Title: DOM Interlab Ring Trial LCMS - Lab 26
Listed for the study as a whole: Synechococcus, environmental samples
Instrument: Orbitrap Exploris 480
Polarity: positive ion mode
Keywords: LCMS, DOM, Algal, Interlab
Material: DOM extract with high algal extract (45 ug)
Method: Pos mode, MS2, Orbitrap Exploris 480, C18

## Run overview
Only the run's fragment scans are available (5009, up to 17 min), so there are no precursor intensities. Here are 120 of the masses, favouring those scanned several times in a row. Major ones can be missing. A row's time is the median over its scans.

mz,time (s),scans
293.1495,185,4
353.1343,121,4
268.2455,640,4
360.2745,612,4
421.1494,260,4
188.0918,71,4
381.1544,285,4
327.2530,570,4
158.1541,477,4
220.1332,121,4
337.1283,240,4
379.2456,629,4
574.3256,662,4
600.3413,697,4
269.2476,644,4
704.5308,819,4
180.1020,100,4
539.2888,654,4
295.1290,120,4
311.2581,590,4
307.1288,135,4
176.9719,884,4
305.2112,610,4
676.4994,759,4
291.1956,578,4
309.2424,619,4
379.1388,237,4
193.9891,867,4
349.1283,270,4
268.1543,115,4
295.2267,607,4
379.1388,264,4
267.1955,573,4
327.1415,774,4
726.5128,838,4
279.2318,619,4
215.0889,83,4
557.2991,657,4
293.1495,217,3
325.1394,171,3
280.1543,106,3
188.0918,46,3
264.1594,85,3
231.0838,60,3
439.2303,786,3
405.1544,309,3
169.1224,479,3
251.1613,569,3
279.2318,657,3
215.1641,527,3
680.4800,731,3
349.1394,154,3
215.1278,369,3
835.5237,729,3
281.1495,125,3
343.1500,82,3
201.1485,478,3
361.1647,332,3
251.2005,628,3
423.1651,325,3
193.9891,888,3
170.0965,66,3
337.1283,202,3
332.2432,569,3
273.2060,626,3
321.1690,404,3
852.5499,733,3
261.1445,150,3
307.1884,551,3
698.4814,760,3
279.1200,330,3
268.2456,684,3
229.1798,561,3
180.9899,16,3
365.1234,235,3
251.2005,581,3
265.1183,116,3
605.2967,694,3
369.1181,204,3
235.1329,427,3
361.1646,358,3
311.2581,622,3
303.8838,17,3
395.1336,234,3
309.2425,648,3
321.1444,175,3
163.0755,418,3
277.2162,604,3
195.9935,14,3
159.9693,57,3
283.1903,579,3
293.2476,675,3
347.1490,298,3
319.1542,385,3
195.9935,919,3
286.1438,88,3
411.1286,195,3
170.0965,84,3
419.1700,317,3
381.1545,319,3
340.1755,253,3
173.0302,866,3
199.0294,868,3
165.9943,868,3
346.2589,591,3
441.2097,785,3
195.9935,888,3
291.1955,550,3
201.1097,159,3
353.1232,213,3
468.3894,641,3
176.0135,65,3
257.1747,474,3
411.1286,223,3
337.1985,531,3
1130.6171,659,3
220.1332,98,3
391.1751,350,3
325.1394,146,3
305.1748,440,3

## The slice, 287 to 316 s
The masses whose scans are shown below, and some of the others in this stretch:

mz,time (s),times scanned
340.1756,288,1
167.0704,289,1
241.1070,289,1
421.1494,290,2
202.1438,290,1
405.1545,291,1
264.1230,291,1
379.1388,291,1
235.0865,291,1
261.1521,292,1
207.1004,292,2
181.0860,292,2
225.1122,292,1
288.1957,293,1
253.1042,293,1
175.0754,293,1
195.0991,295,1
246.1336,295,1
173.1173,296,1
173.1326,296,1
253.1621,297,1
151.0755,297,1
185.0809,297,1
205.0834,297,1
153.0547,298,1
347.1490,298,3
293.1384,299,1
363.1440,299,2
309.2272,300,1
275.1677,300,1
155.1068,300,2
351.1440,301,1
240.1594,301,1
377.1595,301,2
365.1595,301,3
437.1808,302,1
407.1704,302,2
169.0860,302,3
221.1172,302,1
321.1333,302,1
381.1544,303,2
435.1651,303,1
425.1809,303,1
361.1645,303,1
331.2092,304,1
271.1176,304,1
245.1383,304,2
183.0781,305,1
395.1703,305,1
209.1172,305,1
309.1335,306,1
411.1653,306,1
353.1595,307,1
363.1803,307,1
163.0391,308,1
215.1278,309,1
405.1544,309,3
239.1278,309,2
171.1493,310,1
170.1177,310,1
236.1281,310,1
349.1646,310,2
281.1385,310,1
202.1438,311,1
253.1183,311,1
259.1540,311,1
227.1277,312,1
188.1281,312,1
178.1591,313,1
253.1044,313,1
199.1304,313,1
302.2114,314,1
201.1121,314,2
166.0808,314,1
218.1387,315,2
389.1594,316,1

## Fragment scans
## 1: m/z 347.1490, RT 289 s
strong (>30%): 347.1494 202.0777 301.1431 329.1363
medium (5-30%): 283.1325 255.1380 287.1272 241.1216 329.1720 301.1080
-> C19H23O6+; most likely C19H22O6 as [M+H]+. No structure assigned. Estimated probability 0.84.
Assigned peaks:
  347.1494: C19H23O6+ precursor
  301.1431: C18H21O4+
  301.1080: C17H17O5+
  287.1272: C17H19O4+
  283.1325: C18H19O3+
  255.1380: C17H19O2+
  241.1216: C16H17O2+

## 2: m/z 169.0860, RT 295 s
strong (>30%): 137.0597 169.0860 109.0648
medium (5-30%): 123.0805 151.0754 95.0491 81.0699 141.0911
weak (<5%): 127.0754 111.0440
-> Ion formula C9H13O3+; adduct and structure open. Estimated probability 0.99.
Assigned peaks:
  169.0860: C9H13O3+ precursor
  151.0754: C9H11O2+
  141.0911: C8H13O2+
  137.0597: C8H9O2+
  127.0754: C7H11O2+
  111.0440: C6H7O2+
  109.0648: C7H9O+
  95.0491: C6H7O+
  81.0699: C6H9+

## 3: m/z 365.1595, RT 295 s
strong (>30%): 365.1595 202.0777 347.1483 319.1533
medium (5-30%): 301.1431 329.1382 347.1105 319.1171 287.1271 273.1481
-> C19H25O7+; most likely C19H24O7 as [M+H]+. No structure assigned. Estimated probability 0.93.
Assigned peaks:
  365.1595: C19H25O7+ precursor
  347.1483: C19H23O6+
  329.1382: C19H21O5+
  319.1533: C18H23O5+
  319.1171: C17H19O6+
  301.1431: C18H21O4+
  287.1271: C17H19O4+
  273.1481: C17H21O3+

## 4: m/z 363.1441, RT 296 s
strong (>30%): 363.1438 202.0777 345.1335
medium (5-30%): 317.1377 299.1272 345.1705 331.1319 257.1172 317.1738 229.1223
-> Ion formula C19H23O7+; adduct and structure open. Estimated probability 1.00.
Assigned peaks:
  363.1438: C19H23O7+ precursor
  345.1335: C19H21O6+
  317.1377: C18H21O5+
  299.1272: C18H19O4+
  257.1172: C16H17O3+
  229.1223: C15H17O2+

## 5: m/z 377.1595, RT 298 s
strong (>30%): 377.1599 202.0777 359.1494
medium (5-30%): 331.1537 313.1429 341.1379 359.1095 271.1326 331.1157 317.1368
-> Ion formula C20H25O7+; adduct and structure open. Estimated probability 1.00.
Assigned peaks:
  377.1599: C20H25O7+ precursor
  359.1494: C20H23O6+
  341.1379: C20H21O5+
  331.1537: C19H23O5+
  313.1429: C19H21O4+
  271.1326: C17H19O3+

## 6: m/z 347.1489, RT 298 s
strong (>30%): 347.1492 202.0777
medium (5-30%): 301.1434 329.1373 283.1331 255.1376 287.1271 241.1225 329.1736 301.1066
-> Ion formula C19H23O6+; adduct and structure open. May be an in-source fragment. Estimated probability 1.00.
Assigned peaks:
  347.1492: C19H23O6+ precursor
  329.1373: C19H21O5+
  301.1434: C18H21O4+
  301.1066: C17H17O5+
  287.1271: C17H19O4+
  283.1331: C18H19O3+
  255.1376: C17H19O2+
  241.1225: C16H17O2+

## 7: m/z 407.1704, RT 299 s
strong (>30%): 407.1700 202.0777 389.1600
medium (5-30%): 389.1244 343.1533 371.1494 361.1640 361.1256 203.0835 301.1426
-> C21H27O8+; most likely C21H26O8 as [M+H]+. No structure assigned. Estimated probability 0.87.
Assigned peaks:
  407.1700: C21H27O8+ precursor
  389.1600: C21H25O7+
  371.1494: C21H23O6+
  361.1640: C20H25O6+
  343.1533: C20H23O5+
  301.1426: C18H21O4+

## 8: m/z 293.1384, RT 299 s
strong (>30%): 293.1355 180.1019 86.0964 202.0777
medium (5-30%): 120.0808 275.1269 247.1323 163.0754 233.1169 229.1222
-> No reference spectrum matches. Formula: undetermined. Losses from the precursor: H2O to 275.1269, CH2O2 to 247.1323, C2H4O2 to 233.1169, CH2O2 + H2O to 229.1222. By mass alone: 120.0808 C8H10N+, 86.0964 C5H12N+. Possible markers: 120.0808 (phenylalanine immonium), 86.0964 (leucine or isoleucine immonium).

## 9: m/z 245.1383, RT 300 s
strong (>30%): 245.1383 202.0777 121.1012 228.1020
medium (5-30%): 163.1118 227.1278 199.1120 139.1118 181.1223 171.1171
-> Best ion formula, uncertain: C12H21O5+.

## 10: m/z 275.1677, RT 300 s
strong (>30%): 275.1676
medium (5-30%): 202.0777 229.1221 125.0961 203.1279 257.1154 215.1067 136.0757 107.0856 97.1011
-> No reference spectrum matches. Formula: undetermined. By mass alone: 125.0961 C8H13O+, 97.1011 C7H13+.

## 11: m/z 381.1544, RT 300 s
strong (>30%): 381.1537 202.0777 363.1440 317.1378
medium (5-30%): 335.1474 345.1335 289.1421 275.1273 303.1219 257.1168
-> C19H25O8+; most likely C19H24O8 as [M+H]+. No structure assigned. Estimated probability 0.93.
Assigned peaks:
  381.1537: C19H25O8+ precursor
  363.1440: C19H23O7+
  345.1335: C19H21O6+
  317.1378: C18H21O5+
  303.1219: C17H19O5+
  275.1273: C16H19O4+
  257.1168: C16H17O3+

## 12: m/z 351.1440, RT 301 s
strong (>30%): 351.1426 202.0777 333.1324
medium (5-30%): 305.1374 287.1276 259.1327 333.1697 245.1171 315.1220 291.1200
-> C18H23O7+; most likely C18H22O7 as [M+H]+. No structure assigned. Estimated probability 0.95.
Assigned peaks:
  351.1426: C18H23O7+ precursor
  333.1324: C18H21O6+
  315.1220: C18H19O5+
  305.1374: C17H21O5+
  287.1276: C17H19O4+
  259.1327: C16H19O3+
  245.1171: C15H17O3+

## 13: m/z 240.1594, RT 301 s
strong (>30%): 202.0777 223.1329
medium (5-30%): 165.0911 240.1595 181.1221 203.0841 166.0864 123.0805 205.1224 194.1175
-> Ion formula C13H22NO3+; adduct and structure open. Estimated probability 1.00.
Assigned peaks:
  240.1595: C13H22NO3+ precursor
  223.1329: C13H19O3+
  205.1224: C13H17O2+
  194.1175: C11H16NO2+
  181.1221: C11H17O2+
  166.0864: C9H12NO2+
  165.0911: C10H13O2+

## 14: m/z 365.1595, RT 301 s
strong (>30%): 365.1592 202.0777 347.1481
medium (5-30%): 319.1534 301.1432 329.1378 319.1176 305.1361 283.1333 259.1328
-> C19H25O7+; most likely C19H24O7 as [M+H]+. No structure assigned. Estimated probability 0.92.
Assigned peaks:
  365.1592: C19H25O7+ precursor
  347.1481: C19H23O6+
  329.1378: C19H21O5+
  319.1534: C18H23O5+
  319.1176: C17H19O6+
  301.1432: C18H21O4+
  283.1333: C18H19O3+
  259.1328: C16H19O3+

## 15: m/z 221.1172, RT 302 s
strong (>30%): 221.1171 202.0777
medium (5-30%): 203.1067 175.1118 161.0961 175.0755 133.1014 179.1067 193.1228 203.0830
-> Ion formula C13H17O3+; adduct and structure open. Estimated probability 1.00.
Assigned peaks:
  221.1171: C13H17O3+ precursor
  203.1067: C13H15O2+
  193.1228: C12H17O2+
  179.1067: C11H15O2+
  175.1118: C12H15O+
  175.0755: C11H11O2+
  161.0961: C11H13O+
  133.1014: C10H13+

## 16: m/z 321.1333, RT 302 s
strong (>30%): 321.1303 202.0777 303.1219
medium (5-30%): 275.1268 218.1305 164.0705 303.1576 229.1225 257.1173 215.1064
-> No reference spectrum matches. Formula: undetermined. Losses from the precursor: H2O to 303.1219, CH2O2 to 275.1268, CH2O2 + H2O to 257.1173.

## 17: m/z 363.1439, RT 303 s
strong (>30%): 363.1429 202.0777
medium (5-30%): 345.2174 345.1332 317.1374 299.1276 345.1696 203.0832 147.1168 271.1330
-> C19H23O7+; most likely C19H22O7 as [M+H]+. No structure assigned. Estimated probability 0.83.
Assigned peaks:
  363.1429: C19H23O7+ precursor
  345.1332: C19H21O6+
  317.1374: C18H21O5+
  299.1276: C18H19O4+
  271.1330: C17H19O3+
  147.1168: C11H15+

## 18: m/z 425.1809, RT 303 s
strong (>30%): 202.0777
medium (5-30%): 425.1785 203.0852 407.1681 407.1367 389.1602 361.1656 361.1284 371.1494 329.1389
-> C21H29O9+; most likely C21H28O9 as [M+H]+. No structure assigned. Estimated probability 0.73.
Assigned peaks:
  425.1785: C21H29O9+ precursor
  389.1602: C21H25O7+
  371.1494: C21H23O6+
  361.1284: C19H21O7+
  329.1389: C19H21O5+

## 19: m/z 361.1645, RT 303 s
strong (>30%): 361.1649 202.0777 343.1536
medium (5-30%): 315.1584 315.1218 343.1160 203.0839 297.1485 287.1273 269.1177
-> C20H25O6+; most likely C20H24O6 as [M+H]+. No structure assigned. Estimated probability 0.83.
Assigned peaks:
  361.1649: C20H25O6+ precursor
  343.1536: C20H23O5+
  315.1584: C19H23O4+
  315.1218: C18H19O5+
  297.1485: C19H21O3+
  287.1273: C17H19O4+
  269.1177: C17H17O3+

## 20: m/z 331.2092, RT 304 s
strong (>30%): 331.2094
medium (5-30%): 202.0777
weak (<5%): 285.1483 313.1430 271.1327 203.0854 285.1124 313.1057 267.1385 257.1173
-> Reads as calcium adduct ion (CaC15H35N2OS+). Estimated probability 0.51.

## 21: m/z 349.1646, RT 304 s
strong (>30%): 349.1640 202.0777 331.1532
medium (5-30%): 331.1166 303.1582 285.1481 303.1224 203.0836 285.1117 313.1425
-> Ion formula C19H25O6+; adduct and structure open. Estimated probability 1.00.
Assigned peaks:
  349.1640: C19H25O6+ precursor
  331.1532: C19H23O5+
  313.1425: C19H21O4+
  303.1582: C18H23O4+
  303.1224: C17H19O5+
  285.1481: C18H21O3+
  285.1117: C17H17O4+

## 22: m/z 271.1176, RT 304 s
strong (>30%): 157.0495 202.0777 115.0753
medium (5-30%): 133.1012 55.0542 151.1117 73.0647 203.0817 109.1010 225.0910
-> C13H19O6+; most likely C13H18O6 as [M+H]+. No structure assigned. Estimated probability 0.80.
Assigned peaks:
  157.0495: C7H9O4+
  151.1117: C10H15O+
  133.1012: C10H13+
  115.0753: C6H11O2+
  109.1010: C8H13+
  73.0647: C4H9O+
  55.0542: C4H7+

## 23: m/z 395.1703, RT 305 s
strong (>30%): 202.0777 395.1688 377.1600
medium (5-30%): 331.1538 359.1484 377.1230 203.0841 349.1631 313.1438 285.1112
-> C20H27O8+; most likely C20H26O8 as [M+H]+. No structure assigned. Estimated probability 0.88.
Assigned peaks:
  395.1688: C20H27O8+ precursor
  377.1600: C20H25O7+
  359.1484: C20H23O6+
  331.1538: C19H23O5+
  313.1438: C19H21O4+
  285.1112: C17H17O4+

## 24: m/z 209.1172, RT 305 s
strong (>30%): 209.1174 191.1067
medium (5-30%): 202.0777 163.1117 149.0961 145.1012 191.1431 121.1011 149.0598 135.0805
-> Ion formula C12H17O3+; adduct and structure open. Estimated probability 1.00.
Assigned peaks:
  209.1174: C12H17O3+ precursor
  191.1067: C12H15O2+
  163.1117: C11H15O+
  149.0961: C10H13O+
  149.0598: C9H9O2+
  145.1012: C11H13+
  135.0805: C9H11O+

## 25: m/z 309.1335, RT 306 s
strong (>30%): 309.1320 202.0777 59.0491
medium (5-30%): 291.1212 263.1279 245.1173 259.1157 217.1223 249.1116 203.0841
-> C16H21O6+; most likely C16H20O6 as [M+H]+. No structure assigned. A better scan would help confirm this. Estimated probability 0.73.
Assigned peaks:
  309.1320: C16H21O6+ precursor
  263.1279: C15H19O4+
  249.1116: C14H17O4+
  245.1173: C15H17O3+
  217.1223: C14H17O2+
  59.0491: C3H7O+

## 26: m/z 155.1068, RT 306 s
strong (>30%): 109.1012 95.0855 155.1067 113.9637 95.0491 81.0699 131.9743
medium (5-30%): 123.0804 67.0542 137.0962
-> C9H15O2+; most likely C9H14O2 as [M+H]+. No structure assigned. Estimated probability 0.78.
Assigned peaks:
  155.1067: C9H15O2+ precursor
  137.0962: C9H13O+
  109.1012: C8H13+
  95.0855: C7H11+
  95.0491: C6H7O+
  81.0699: C6H9+
  67.0542: C5H7+

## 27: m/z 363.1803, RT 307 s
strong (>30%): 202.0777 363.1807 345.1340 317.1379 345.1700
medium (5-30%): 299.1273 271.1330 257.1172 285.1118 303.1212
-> C20H27O6+; most likely C20H26O6 as [M+H]+. No structure assigned. Estimated probability 0.87.
Assigned peaks:
  363.1807: C20H27O6+ precursor
  345.1700: C20H25O5+
  317.1379: C18H21O5+
  299.1273: C18H19O4+
  285.1118: C17H17O4+
  271.1330: C17H19O3+
  257.1172: C16H17O3+

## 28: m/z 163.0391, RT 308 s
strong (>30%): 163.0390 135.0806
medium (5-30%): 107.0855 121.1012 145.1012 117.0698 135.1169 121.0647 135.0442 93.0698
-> Best ion formula, uncertain: C9H7O3+.

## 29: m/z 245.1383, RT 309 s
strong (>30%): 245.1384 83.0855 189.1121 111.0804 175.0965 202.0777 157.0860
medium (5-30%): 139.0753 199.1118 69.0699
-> C12H21O5+; most likely C12H20O5 as [M+H]+. No structure assigned. Estimated probability 0.81.
Assigned peaks:
  245.1384: C12H21O5+ precursor
  189.1121: C9H17O4+
  175.0965: C8H15O4+
  157.0860: C8H13O3+
  139.0753: C8H11O2+
  111.0804: C7H11O+
  83.0855: C6H11+
  69.0699: C5H9+

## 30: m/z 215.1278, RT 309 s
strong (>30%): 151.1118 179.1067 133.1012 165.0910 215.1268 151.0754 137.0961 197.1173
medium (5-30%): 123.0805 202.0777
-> Tentatively the lipid FA 11:2;O2 (C11H18O4, [M+H]+). Estimated probability 0.55.
Assigned peaks:
  215.1268: C11H19O4+ precursor
  197.1173: C11H17O3+
  179.1067: C11H15O2+
  165.0910: C10H13O2+
  151.1118: C10H15O+
  151.0754: C9H11O2+
  137.0961: C9H13O+
  133.1012: C10H13+

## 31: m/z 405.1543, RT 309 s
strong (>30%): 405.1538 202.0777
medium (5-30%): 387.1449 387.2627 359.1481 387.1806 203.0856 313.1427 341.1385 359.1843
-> Ion formula C21H25O8+; adduct and structure open. Estimated probability 0.98.
Assigned peaks:
  405.1538: C21H25O8+ precursor
  387.1449: C21H23O7+
  359.1481: C20H23O6+
  341.1385: C20H21O5+
  313.1427: C19H21O4+

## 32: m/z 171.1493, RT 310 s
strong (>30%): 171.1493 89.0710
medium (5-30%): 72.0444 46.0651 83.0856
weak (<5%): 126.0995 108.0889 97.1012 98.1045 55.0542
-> Likely 3-Cyclohexyl-1,1-dimethylurea, CN(C)C(=O)NC1CCCCC1 (C9H18N2O, [M+H]+). Estimated probability 0.88. Class: Organic carbonic acids and derivatives.
Assigned peaks:
  171.1493: C9H19N2O+ precursor
  97.1012: C7H13+
  89.0710: C3H9N2O+
  83.0856: C6H11+ (*C1CCCCC1)
  72.0444: C3H6NO+
  55.0542: C4H7+
  46.0651: C2H8N+
Structure candidates for C9H18N2O [M+H]+, most likely first:
  3-Cyclohexyl-1,1-dimethylurea, CN(C)C(=O)NC1CCCCC1, p=0.88
  other, p=0.12

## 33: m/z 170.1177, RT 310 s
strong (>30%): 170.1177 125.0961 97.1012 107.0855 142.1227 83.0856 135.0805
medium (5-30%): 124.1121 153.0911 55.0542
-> Ion formula C9H16NO2+; adduct and structure open. May be an in-source fragment. Estimated probability 1.00.
Assigned peaks:
  170.1177: C9H16NO2+ precursor
  153.0911: C9H13O2+
  142.1227: C8H16NO+
  135.0805: C9H11O+
  125.0961: C8H13O+
  124.1121: C8H14N+
  107.0855: C8H11+
  97.1012: C7H13+
  83.0856: C6H11+
  55.0542: C4H7+

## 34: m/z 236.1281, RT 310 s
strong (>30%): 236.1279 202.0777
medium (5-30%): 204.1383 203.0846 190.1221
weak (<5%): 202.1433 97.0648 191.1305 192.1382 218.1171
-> Best ion formula, uncertain: C13H18NO3+.

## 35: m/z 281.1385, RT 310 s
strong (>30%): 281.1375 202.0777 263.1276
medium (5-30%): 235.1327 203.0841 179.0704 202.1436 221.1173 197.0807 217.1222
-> Best ion formula, uncertain: C15H21O5+. This spectrum alone may not be enough to confirm it. Estimated probability 0.66.
Assigned peaks:
  281.1375: C15H21O5+ precursor
  263.1276: C15H19O4+
  235.1327: C14H19O3+
  221.1173: C13H17O3+
  217.1222: C14H17O2+
  197.0807: C10H13O4+
  179.0704: C10H11O3+

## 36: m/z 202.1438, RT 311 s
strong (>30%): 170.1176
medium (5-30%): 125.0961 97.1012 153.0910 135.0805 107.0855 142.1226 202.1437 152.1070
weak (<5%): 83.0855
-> Ion formula C10H20NO3+; adduct and structure open. Estimated probability 1.00. Class: Fatty Acyls.
Assigned peaks:
  202.1437: C10H20NO3+ precursor
  170.1176: C9H16NO2+
  153.0910: C9H13O2+
  152.1070: C9H14NO+
  142.1226: C8H16NO+
  135.0805: C9H11O+
  125.0961: C8H13O+
  107.0855: C8H11+
  97.1012: C7H13+
  83.0855: C6H11+

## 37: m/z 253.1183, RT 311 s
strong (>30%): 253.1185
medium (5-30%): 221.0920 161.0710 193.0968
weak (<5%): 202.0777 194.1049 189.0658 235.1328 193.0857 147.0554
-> C12H17N2O4+; most likely C12H16N2O4 as [M+H]+. No structure assigned. Estimated probability 0.96.
Assigned peaks:
  253.1185: C12H17N2O4+ precursor
  221.0920: C11H13N2O3+
  194.1049: C10H14N2O2+•
  193.0968: C10H13N2O2+
  193.0857: C11H13O3+
  189.0658: C10H9N2O2+
  161.0710: C9H9N2O+
  147.0554: C8H7N2O+
Structure candidates for C12H16N2O4 [M+H]+, most likely first:
  methyl 3-[5-(3-methoxy-3-oxopropyl)pyrazin-2-yl]propanoate, COC(=O)CCc1cnc(CCC(=O)OC)cn1, p=0.11
  other, p=0.89

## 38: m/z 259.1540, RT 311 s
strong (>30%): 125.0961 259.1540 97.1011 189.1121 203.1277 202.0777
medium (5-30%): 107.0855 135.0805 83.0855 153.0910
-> Ion formula C13H23O5+; adduct and structure open. Estimated probability 0.91.
Assigned peaks:
  259.1540: C13H23O5+ precursor
  203.1277: C10H19O4+
  189.1121: C9H17O4+
  153.0910: C9H13O2+
  135.0805: C9H11O+
  125.0961: C8H13O+
  107.0855: C8H11+
  97.1011: C7H13+
  83.0855: C6H11+

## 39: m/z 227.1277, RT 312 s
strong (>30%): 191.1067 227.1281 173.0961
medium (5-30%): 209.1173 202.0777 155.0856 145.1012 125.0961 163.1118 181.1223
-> C12H19O4+; most likely C12H18O4 as [M+H]+. No structure assigned. Estimated probability 0.90.
Assigned peaks:
  227.1281: C12H19O4+ precursor
  209.1173: C12H17O3+
  191.1067: C12H15O2+
  181.1223: C11H17O2+
  173.0961: C12H13O+
  163.1118: C11H15O+
  155.0856: C12H11+
  145.1012: C11H13+
  125.0961: C8H13O+

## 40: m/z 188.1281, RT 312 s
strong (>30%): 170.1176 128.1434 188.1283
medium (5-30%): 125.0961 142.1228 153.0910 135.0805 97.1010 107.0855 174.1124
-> C9H18NO3+; most likely C9H17NO3 as [M+H]+. No structure assigned. Estimated probability 0.92. Class: Fatty Acyls.
Assigned peaks:
  188.1283: C9H18NO3+ precursor
  174.1124: C8H16NO3+
  170.1176: C9H16NO2+
  153.0910: C9H13O2+
  142.1228: C8H16NO+
  135.0805: C9H11O+
  125.0961: C8H13O+
  107.0855: C8H11+
  97.1010: C7H13+
Structure candidates for C9H17NO3 [M+H]+, most likely first:
  9-amino-9-oxononanoic acid, NC(=O)CCCCCCCC(=O)O, p=0.31
  8-amino-7-oxononanoic acid, CC(N)C(=O)CCCCCC(=O)O, p=0.07
  8-amino-2-methyl-8-oxooctanoic acid, CC(CCCCCC(N)=O)C(=O)O, p=0.05
  other, p=0.57

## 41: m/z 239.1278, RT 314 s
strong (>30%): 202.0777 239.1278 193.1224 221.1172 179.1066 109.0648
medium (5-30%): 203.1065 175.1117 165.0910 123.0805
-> C13H19O4+; most likely C13H18O4 as [M+H]+. No structure assigned. Estimated probability 0.91.
Assigned peaks:
  239.1278: C13H19O4+ precursor
  221.1172: C13H17O3+
  203.1065: C13H15O2+
  193.1224: C12H17O2+
  179.1066: C11H15O2+
  175.1117: C12H15O+
  165.0910: C10H13O2+
  109.0648: C7H9O+

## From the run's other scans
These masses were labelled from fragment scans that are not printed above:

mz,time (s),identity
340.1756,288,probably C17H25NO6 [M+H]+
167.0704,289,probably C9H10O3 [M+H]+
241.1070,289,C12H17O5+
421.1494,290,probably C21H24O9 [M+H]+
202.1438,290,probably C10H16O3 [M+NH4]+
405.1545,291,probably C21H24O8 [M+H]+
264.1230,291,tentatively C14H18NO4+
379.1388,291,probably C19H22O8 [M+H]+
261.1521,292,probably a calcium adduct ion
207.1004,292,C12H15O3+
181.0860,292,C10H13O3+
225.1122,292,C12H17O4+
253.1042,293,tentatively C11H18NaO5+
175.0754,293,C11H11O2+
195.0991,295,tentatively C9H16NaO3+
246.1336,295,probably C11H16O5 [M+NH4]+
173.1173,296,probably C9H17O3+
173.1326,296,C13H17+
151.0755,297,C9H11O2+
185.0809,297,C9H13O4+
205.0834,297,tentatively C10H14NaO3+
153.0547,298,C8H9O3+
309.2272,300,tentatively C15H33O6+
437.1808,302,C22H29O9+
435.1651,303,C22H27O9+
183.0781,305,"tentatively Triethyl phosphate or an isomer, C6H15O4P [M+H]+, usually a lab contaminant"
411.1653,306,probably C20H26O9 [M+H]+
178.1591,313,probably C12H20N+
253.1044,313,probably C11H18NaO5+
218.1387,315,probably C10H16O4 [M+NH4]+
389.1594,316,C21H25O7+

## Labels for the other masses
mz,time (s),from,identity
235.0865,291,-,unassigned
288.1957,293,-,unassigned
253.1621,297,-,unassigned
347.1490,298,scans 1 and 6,probably C19H22O6 [M+H]+
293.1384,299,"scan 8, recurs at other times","unassigned (perhaps background, or a peak's tail)"
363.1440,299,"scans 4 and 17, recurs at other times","probably C19H22O7 [M+H]+ (perhaps background, or a peak's tail)"
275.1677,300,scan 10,unassigned
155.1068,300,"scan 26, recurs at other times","probably C9H14O2 [M+H]+ (perhaps background, or a peak's tail)"
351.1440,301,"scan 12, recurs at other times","probably C18H22O7 [M+H]+ (perhaps background, or a peak's tail)"
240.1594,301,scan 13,C13H22NO3+
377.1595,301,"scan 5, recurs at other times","C20H25O7+ (perhaps background, or a peak's tail)"
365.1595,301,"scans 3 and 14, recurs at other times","probably C19H24O7 [M+H]+ (perhaps background, or a peak's tail)"
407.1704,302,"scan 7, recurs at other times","probably C21H26O8 [M+H]+ (perhaps background, or a peak's tail)"
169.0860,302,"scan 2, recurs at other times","C9H13O3+ (perhaps background, or a peak's tail)"
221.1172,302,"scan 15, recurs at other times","C13H17O3+ (perhaps background, or a peak's tail)"
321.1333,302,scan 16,unassigned
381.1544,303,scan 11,probably C19H24O8 [M+H]+
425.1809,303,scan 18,probably C21H28O9 [M+H]+
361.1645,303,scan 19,probably C20H24O6 [M+H]+
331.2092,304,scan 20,probably a calcium adduct ion
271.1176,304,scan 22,probably C13H18O6 [M+H]+
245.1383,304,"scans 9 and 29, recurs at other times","probably C12H20O5 [M+H]+ (perhaps background, or a peak's tail)"
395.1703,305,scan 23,probably C20H26O8 [M+H]+
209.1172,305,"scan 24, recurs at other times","C12H17O3+ (perhaps background, or a peak's tail)"
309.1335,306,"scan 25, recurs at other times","probably C16H20O6 [M+H]+ (perhaps background, or a peak's tail)"
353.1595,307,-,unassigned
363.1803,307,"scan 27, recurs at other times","probably C20H26O6 [M+H]+ (perhaps background, or a peak's tail)"
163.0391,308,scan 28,tentatively C9H7O3+
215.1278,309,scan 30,"tentatively FA 11:2;O2, C11H18O4 [M+H]+"
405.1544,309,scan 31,C21H25O8+
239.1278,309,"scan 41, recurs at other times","probably C13H18O4 [M+H]+ (perhaps background, or a peak's tail)"
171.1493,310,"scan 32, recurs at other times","likely 3-Cyclohexyl-1,1-dimethylurea, C9H18N2O [M+H]+ (perhaps background, or a peak's tail)"
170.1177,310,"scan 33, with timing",probably [M+H-H2O]+ of the molecule that gives 188.1281 (C9H17NO3)
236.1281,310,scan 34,tentatively C13H18NO3+
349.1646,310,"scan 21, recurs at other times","C19H25O6+ (perhaps background, or a peak's tail)"
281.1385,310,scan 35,tentatively C15H21O5+
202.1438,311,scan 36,C10H20NO3+
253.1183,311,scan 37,probably C12H16N2O4 [M+H]+
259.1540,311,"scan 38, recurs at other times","C13H23O5+ (perhaps background, or a peak's tail)"
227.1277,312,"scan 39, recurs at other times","probably C12H18O4 [M+H]+ (perhaps background, or a peak's tail)"
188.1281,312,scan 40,probably C9H17NO3 [M+H]+
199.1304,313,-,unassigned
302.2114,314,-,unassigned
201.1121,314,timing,probably [M+H]+ of the molecule that gives 218.1387 (C10H16O4)
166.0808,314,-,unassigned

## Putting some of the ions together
- At 312 s, 2 masses probably come from one molecule, C9H17NO3: 188.1281 [M+H]+ and 170.1177 [M+H-H2O]+.
- At 315 s, 2 masses probably come from one molecule, C10H16O4: 218.1387 [M+NH4]+ and 201.1121 [M+H]+.